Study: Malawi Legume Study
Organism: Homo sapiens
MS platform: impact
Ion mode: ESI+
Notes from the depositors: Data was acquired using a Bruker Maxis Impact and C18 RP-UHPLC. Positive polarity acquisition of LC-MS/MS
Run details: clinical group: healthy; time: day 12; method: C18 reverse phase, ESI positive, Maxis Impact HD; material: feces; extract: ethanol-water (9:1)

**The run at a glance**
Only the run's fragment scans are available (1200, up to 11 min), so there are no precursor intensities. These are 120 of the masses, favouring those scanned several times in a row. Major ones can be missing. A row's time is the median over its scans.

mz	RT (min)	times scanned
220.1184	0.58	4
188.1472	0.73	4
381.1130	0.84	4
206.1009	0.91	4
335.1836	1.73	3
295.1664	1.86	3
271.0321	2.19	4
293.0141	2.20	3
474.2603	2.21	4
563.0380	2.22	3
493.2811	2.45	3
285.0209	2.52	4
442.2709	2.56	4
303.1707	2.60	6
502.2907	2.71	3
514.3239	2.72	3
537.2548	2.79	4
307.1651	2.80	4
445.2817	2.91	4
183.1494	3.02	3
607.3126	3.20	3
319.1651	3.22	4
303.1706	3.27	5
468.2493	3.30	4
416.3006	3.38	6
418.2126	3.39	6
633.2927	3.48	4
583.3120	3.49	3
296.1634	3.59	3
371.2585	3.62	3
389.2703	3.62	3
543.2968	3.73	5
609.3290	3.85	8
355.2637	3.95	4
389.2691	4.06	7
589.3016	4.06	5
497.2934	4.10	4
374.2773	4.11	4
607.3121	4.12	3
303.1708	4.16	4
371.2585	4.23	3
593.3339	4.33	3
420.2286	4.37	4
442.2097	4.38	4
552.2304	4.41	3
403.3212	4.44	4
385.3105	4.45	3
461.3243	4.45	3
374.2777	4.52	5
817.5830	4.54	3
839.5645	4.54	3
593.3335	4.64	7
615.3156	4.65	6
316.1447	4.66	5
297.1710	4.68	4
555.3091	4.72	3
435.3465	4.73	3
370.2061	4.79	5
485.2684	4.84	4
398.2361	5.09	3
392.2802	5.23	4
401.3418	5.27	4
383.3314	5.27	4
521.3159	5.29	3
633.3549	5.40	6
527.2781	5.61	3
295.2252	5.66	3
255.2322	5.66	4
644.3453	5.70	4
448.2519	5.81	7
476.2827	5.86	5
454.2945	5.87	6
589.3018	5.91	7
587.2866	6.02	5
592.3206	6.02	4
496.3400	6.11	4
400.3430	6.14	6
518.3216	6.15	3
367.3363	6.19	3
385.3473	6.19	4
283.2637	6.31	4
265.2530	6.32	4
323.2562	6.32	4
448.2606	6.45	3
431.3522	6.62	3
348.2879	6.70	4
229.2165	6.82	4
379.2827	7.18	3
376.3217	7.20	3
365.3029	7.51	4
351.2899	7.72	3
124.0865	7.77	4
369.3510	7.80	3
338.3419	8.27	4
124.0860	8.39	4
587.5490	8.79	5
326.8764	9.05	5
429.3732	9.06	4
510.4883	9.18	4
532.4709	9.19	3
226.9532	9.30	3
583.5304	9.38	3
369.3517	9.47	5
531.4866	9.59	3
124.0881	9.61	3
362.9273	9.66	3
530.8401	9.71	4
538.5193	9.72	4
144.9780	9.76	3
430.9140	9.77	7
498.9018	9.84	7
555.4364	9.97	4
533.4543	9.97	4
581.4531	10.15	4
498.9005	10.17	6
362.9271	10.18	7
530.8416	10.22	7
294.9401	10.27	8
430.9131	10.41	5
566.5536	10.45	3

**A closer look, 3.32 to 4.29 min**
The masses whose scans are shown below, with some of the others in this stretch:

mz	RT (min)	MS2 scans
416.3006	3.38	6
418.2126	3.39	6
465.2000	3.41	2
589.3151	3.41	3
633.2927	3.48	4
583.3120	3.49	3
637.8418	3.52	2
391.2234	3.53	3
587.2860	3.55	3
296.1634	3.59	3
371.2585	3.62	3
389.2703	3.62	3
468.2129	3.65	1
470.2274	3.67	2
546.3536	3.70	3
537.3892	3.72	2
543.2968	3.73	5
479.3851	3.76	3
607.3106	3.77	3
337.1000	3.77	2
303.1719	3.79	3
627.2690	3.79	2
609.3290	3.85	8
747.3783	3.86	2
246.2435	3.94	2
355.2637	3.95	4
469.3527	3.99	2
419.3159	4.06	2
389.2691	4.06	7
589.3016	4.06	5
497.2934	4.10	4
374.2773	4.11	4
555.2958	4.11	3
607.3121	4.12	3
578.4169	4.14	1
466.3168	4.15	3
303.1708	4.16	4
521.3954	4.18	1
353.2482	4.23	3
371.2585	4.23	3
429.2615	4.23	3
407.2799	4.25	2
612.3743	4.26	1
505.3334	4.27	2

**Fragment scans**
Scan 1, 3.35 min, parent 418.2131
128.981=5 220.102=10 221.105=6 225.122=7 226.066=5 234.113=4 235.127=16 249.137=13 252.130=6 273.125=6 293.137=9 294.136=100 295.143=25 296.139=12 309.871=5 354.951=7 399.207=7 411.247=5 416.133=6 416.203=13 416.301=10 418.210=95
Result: Tentative composition C25H28N3O3+. (p = 0.57).
Fragment ions: 225.122 C11H17N2O3+; 234.113 C13H16NO3+; 295.143 C18H19N2O2+; 418.210 precursor

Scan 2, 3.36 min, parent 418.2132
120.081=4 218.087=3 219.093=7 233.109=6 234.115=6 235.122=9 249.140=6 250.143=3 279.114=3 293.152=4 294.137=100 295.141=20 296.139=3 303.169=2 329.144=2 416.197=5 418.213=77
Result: Tentative composition C25H28N3O3+. This scan alone may not settle the call. (p = 0.75).
Fragment ions: 219.093 C15H11N2+; 233.109 C16H13N2+; 235.122 C16H15N2+; 249.140 C17H17N2+; 418.213 precursor

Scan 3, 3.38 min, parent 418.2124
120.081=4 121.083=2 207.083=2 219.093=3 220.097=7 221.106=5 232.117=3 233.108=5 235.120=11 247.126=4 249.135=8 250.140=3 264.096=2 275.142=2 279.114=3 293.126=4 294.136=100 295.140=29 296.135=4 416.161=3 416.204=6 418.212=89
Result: Tentative composition C25H28N3O3+. This scan alone may not settle the call. (p = 0.76).
Fragment ions: 220.097 C12H14NO3+; 221.106 C15H13N2+; 233.108 C16H13N2+; 418.212 precursor

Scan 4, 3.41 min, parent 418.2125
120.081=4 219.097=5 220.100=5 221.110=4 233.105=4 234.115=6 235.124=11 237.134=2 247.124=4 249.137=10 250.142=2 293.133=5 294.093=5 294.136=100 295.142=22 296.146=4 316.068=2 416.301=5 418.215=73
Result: Tentative composition C25H28N3O3+. This scan alone may not settle the call. (p = 0.83).
Fragment ions: 235.124 C16H15N2+; 249.137 C17H17N2+; 293.133 C23H17+; 418.215 precursor

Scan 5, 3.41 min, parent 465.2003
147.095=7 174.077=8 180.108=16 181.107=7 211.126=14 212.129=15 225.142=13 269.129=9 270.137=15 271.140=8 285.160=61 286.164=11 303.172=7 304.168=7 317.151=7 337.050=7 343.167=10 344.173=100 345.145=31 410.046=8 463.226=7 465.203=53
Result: C24H30N2NaO6+; most likely C24H30N2O6 as [M+Na]+. No structure assigned. Another ion of the same compound would help confirm this. (p = 0.72).
Fragment ions: 174.077 C7H12NO4+; 181.107 C7H17O5+; 212.129 C11H18NO3+; 465.203 precursor

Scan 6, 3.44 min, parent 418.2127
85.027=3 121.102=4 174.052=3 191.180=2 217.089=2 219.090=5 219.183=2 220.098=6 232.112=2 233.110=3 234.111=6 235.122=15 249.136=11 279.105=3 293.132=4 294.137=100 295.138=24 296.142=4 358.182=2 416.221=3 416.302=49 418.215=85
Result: C25H28N3O3+; most likely C25H27N3O3 as [M+H]+. No structure assigned. This scan alone may not settle the call. (p = 0.77).
Candidates, with the chance of each: Milveterol, O=CNc1cc(C(O)CNCCc2ccc(NCC(O)c3ccccc3)cc2)ccc1O as [M+H-H2O]+, p=0.07; CCc1cc(C(=O)OOCc2ccccc2)c(C)nc1-c1ccc2c(ccn2C)c1 as [M+NH4]+, p=0.05; something else, p=0.88
Fragment ions: 121.102 C9H13+; 219.090 C15H11N2+; 220.098 C12H14NO3+; 234.111 C13H16NO3+; 235.122 C16H15N2+; 418.215 precursor

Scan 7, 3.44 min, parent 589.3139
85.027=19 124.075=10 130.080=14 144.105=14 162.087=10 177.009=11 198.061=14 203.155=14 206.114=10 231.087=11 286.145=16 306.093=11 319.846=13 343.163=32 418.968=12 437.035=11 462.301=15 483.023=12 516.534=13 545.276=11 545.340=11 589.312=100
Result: No annotation.

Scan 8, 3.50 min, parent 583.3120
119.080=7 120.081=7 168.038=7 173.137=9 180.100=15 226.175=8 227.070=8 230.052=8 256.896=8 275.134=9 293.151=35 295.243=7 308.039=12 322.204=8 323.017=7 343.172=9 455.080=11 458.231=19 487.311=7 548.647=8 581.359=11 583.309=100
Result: Small ions: 120.081 C8H10N+. Possible markers: 120.081 (phenylalanine immonium).

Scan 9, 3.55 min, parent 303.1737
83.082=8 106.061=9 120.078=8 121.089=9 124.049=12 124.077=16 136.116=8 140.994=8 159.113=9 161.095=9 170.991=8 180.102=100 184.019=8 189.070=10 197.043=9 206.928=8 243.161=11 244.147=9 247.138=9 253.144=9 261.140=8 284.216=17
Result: Ranked ion formulas (unconfirmed): C14H27N2O3S+, score 0.09. Small ions: 124.077 C7H10NO+.

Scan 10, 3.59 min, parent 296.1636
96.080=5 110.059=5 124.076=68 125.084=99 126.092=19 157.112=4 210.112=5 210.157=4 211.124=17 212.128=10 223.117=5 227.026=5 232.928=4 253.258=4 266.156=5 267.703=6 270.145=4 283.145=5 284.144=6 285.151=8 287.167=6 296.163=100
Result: C19H22NO2+; most likely C19H21NO2 as [M+H]+. No structure assigned. This scan alone may not settle the call. (p = 0.70).
Fragment ions: 96.080 C6H10N+; 110.059 C6H8NO+; 124.076 C7H10NO+; 126.092 C7H12NO+; 266.156 C18H20NO+ (loss of CH2O); 296.163 precursor

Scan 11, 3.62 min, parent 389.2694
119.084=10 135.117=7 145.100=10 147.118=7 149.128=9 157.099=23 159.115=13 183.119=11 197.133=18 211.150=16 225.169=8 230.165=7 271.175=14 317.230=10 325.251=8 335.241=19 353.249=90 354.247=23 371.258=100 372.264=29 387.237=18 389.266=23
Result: Composition C24H37O4+; not identified further. (p = 0.98). Likely class: Steroids and steroid derivatives. This scan alone may not settle the call.
Candidates, with the chance of each: 3,12-Diketocholanic acid, CC(CCC(=O)O)C1CCC2C3CCC4CC(=O)CCC4(C)C3CC(=O)C12C as [M+H]+, p=0.24; 7alpha-hydroxy-3-oxochol-4-en-24-oate, CC(CCC(=O)O)C1CCC2C3C(O)CC4=CC(=O)CCC4(C)C3CCC12C as [M+H]+, p=0.03; 3beta,7alpha,12alpha-Trihydroxychol-5-en-24-oic Acid, CC(CCC(=O)O)C1CCC2C3C(O)C=C4CC(O)CCC4(C)C3CC(O)C12C as [M+H-H2O]+, p=0.03; something else, p=0.70
Fragment ions: 119.084 C9H11+; 135.117 C10H15+; 147.118 C11H15+; 197.133 C15H17+; 325.251 C23H33O+ (loss of CH2O2 + H2O); 353.249 C24H33O2+ (loss of 2 H2O); 371.258 C24H35O3+ (loss of H2O); 389.266 precursor

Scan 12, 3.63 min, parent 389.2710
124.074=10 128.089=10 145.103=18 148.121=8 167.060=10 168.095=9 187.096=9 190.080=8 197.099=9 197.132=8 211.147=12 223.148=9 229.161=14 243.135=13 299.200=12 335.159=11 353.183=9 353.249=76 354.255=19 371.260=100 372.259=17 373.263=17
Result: C24H37O4+; most likely C24H36O4 as [M+H]+. No structure assigned. (p = 0.75). Likely class: Steroids and steroid derivatives.
Fragment ions: 187.096 C9H15O4+; 197.132 C15H17+; 211.147 C16H19+; 299.200 C20H27O2+ (loss of C4H10O2); 353.249 C24H33O2+ (loss of 2 H2O); 371.260 C24H35O3+ (loss of H2O)

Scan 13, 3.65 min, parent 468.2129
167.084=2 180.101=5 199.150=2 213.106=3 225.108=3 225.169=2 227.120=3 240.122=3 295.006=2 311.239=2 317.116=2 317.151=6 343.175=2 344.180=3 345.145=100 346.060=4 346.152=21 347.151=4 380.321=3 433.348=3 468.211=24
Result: Tentative composition C25H30N3O6+. (p = 0.59).
Fragment ions: 180.101 C10H14NO2+; 345.145 C18H21N2O5+; 468.211 precursor

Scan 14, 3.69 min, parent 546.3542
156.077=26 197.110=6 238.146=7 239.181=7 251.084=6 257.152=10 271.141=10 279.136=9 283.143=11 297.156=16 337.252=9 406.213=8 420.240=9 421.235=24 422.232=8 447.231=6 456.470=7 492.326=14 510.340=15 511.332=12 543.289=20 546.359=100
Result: Tentative composition C30H48N3O6+. (p = 0.59).
Fragment ions: 156.077 C6H10N3O2+; 239.181 C18H23+; 251.084 C20H11+; 283.143 C17H19N2O2+; 337.252 C24H33O+; 420.240 C23H34NO6+; 422.232 C21H32N3O6+; 492.326 C30H42N3O3+ (loss of 3 H2O); 546.359 precursor

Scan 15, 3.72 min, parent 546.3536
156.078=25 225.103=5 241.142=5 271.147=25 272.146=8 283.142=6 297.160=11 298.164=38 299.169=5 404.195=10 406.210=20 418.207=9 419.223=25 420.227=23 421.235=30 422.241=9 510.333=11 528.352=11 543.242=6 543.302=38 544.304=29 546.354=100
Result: Tentatively His-CA, CC(CCC(=O)NC(Cc1cnc[nH]1)C(=O)O)C1CCC2C3C(O)CC4CC(O)CCC4(C)C3CC(O)C12C or a related isomer (C30H47N3O6, [M+H]+). This scan alone may not settle the call. (p = 0.54).
Candidates for C30H47N3O6 [M+H]+, with the chance of each: His-CA, CC(CCC(=O)NC(Cc1cnc[nH]1)C(=O)O)C1CCC2C3C(O)CC4CC(O)CCC4(C)C3CC(O)C12C, p=0.13; CC(CCC(=O)c1ncc(CC(N)C(=O)O)[nH]1)C1CCC2C3C(O)CC4CC(O)CCC4(C)C3CC(O)C12C, p=0.04; something else, p=0.83
Fragment ions: 156.078 C6H10N3O2+; 225.103 C14H13N2O+; 271.147 C21H19+; 297.160 C18H21N2O2+; 298.164 C15H24NO5+; 510.333 C30H44N3O4+ (loss of 2 H2O); 546.354 precursor

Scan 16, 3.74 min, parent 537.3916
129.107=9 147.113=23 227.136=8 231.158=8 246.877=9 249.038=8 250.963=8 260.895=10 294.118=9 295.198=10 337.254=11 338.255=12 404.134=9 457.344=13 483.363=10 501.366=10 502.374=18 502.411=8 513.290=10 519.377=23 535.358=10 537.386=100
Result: Tentative composition C30H53N2O6+.

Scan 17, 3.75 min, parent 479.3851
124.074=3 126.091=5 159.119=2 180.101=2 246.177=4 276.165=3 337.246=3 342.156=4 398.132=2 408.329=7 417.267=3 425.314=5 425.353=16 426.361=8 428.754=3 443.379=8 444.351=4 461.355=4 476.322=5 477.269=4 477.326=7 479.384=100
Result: Tentatively Putrescine-CA, CC(CCC(=O)NCCCCN)C1CCC2C3C(O)CC4CC(O)CCC4(C)C3CC(O)C12C or a related isomer (C28H50N2O4, [M+H]+).

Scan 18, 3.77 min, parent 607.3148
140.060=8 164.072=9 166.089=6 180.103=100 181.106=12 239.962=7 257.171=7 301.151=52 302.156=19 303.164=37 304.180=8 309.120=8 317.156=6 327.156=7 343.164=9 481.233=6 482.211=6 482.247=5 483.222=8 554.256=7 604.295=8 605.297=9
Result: Tentative composition C33H43N4O7+. (p = 0.74). Likely class: Tetrapyrroles and derivatives.
Candidates for C33H42N4O7 [M+H]+, with the chance of each: CCC1=C(C)C(Cc2[nH]c(CC34NC(C=C5NC(=O)C(C)C5CC)=C(C)C3(CCC(=O)O)O4)c(CCC(=O)O)c2C)=NC1=O, p=0.07; C=CC1=C(C)C(Cc2[nH]c(Cc3[nH]c(C=C4NC(=O)C(C)C4CC)c(C)c3CC(O)C(=O)O)c(CCC(=O)O)c2C)NC1=O, p=0.04; something else, p=0.89
Fragment ions: 164.072 C9H10NO2+; 180.103 C10H14NO2+; 301.151 C12H21N4O5+; 304.180 C20H22N3+; 309.120 C13H17N4O5+; 317.156 C22H21O2+; 327.156 C15H23N2O6+; 481.233 C27H33N2O6+; 482.247 C30H32N3O3+; 483.222 C25H31N4O6+

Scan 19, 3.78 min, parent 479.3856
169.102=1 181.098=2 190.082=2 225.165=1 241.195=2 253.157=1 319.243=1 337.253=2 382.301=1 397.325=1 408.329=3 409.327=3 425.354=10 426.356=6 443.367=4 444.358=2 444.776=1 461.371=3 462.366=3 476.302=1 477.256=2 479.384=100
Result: C28H51N2O4+; most likely C28H50N2O4 as [M+H]+. No structure assigned. (p = 0.75). Likely class: Steroids and steroid derivatives.
Candidates for C28H50N2O4 [M+H]+, with the chance of each: CC(CCC(=O)NCCN(C)C)C1CCC2C3C(O)CC4CC(O)CCC4(C)C3CC(O)C12C, p=0.13; CC(CCC(=O)NCCCCN)C1CCC2C3C(O)C(O)C4CC(O)CCC4(C)C3CCC12C (in silico), p=0.11; Putrescine-CA, CC(CCC(=O)NCCCCN)C1CCC2C3C(O)CC4CC(O)CCC4(C)C3CC(O)C12C, p=0.09; something else, p=0.67
Fragment ions: 169.102 C13H13+; 181.098 C9H13N2O2+; 225.165 C17H21+; 241.195 C18H25+; 253.157 C13H21N2O3+; 397.325 C26H41N2O+; 408.329 C28H42NO+; 425.354 C28H45N2O+ (loss of 3 H2O); 426.356 C25H48NO4+ (loss of C3H3N); 443.367 C28H47N2O2+ (loss of 2 H2O); 461.371 C28H49N2O3+ (loss of H2O); 479.384 precursor

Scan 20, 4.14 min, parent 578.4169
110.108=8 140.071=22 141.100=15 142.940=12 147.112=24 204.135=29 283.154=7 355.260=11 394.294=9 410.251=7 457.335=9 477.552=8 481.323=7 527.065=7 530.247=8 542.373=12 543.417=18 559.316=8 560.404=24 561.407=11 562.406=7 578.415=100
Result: Tentative composition C32H56N3O6+. (p = 0.58).
Candidates for C32H55N3O6 [M+H]+, with the chance of each: CC(CCC(=O)NCC(=O)NC(CCCCN)C(=O)O)C1CCC2C3CCC4CC(O)CCC4(C)C3CC(O)C12C, p=0.31; something else, p=0.69
Fragment ions: 140.071 C7H10NO2+; 147.112 C6H15N2O2+; 204.135 C8H18N3O3+; 283.154 C15H23O5+; 355.260 C19H35N2O4+; 410.251 C22H36NO6+; 457.335 C29H45O4+; 560.404 C32H54N3O5+ (loss of H2O); 578.415 precursor

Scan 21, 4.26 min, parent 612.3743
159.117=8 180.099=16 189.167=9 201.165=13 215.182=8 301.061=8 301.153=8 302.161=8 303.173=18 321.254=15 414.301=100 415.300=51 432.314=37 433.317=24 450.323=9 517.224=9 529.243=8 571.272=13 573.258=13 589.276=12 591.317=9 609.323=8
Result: Composition C32H54NO10+; not identified further. (p = 0.98).
Candidates for C32H53NO10 [M+H]+, with the chance of each: CC(CCC(=O)NCC(=O)O)C1CCC2C3CCC4CC(OC5OC(CO)C(O)C(O)C5O)CCC4(C)C3CC(O)C12C, p=0.05; CC(CCC(=O)NCC(=O)O)C1CCC2C3C(O)CC4CC(OC5OC(CO)C(O)C(O)C5O)CCC4(C)C3CCC12C (in silico), p=0.05; something else, p=0.90
Fragment ions: 159.117 C12H15+; 201.165 C15H21+; 302.161 C14H24NO6+; 303.173 C22H23O+; 414.301 C26H40NO3+; 415.300 C30H39O+; 432.314 C26H42NO4+; 433.317 C23H45O7+; 450.323 C26H44NO5+

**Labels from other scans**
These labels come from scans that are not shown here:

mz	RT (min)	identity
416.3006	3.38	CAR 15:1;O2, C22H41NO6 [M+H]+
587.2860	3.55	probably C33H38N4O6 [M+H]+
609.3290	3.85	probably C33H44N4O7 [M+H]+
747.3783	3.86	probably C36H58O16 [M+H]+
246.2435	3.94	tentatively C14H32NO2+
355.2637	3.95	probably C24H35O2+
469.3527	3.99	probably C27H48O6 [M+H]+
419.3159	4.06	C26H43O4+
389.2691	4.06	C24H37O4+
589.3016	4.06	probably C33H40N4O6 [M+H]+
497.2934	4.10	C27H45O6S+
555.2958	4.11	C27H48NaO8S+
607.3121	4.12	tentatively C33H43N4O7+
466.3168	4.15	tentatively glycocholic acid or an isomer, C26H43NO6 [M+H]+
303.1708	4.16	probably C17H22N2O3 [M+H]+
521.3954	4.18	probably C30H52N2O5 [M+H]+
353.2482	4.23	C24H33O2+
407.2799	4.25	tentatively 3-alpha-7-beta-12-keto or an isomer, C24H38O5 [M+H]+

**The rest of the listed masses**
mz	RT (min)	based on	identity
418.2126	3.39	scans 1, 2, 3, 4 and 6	probably C25H27N3O3 [M+H]+
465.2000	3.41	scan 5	probably C24H30N2O6 [M+Na]+
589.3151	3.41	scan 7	no label
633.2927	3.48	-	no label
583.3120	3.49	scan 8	no label
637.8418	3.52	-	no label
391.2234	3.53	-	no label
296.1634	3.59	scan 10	probably C19H21NO2 [M+H]+
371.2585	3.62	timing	probably [M+H-H2O]+ of the molecule that gives 389.2703 (C24H36O4)
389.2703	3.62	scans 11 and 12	probably C24H36O4 [M+H]+
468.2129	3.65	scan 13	tentatively C25H30N3O6+
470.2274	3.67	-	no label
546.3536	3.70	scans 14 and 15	tentatively His-CA or an isomer, C30H47N3O6 [M+H]+
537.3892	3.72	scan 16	tentatively C30H53N2O6+
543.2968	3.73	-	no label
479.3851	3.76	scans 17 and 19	tentatively Putrescine-CA or an isomer, C28H50N2O4 [M+H]+
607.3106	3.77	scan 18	tentatively C33H43N4O7+
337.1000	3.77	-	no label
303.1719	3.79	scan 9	no label
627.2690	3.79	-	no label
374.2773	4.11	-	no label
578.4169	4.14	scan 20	tentatively C32H56N3O6+
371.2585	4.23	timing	probably [M+H-2H2O]+ of the molecule that gives 407.2799 (tentatively 3-alpha-7-beta-12-keto or an isomer)
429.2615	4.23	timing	probably [M+Na]+ of the molecule that gives 407.2799 (tentatively 3-alpha-7-beta-12-keto or an isomer)
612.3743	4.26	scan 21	C32H54NO10+
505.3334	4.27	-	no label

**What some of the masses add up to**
- At 3.62 min, 2 masses probably come from one molecule, C24H36O4: 389.2703 [M+H]+ and 371.2585 [M+H-H2O]+.
- At 4.25 min, 3 masses probably come from one molecule, tentatively 3-alpha-7-beta-12-keto or an isomer (C24H38O5): 407.2799 [M+H]+, 429.2615 [M+Na]+ and 371.2585 [M+H-2H2O]+.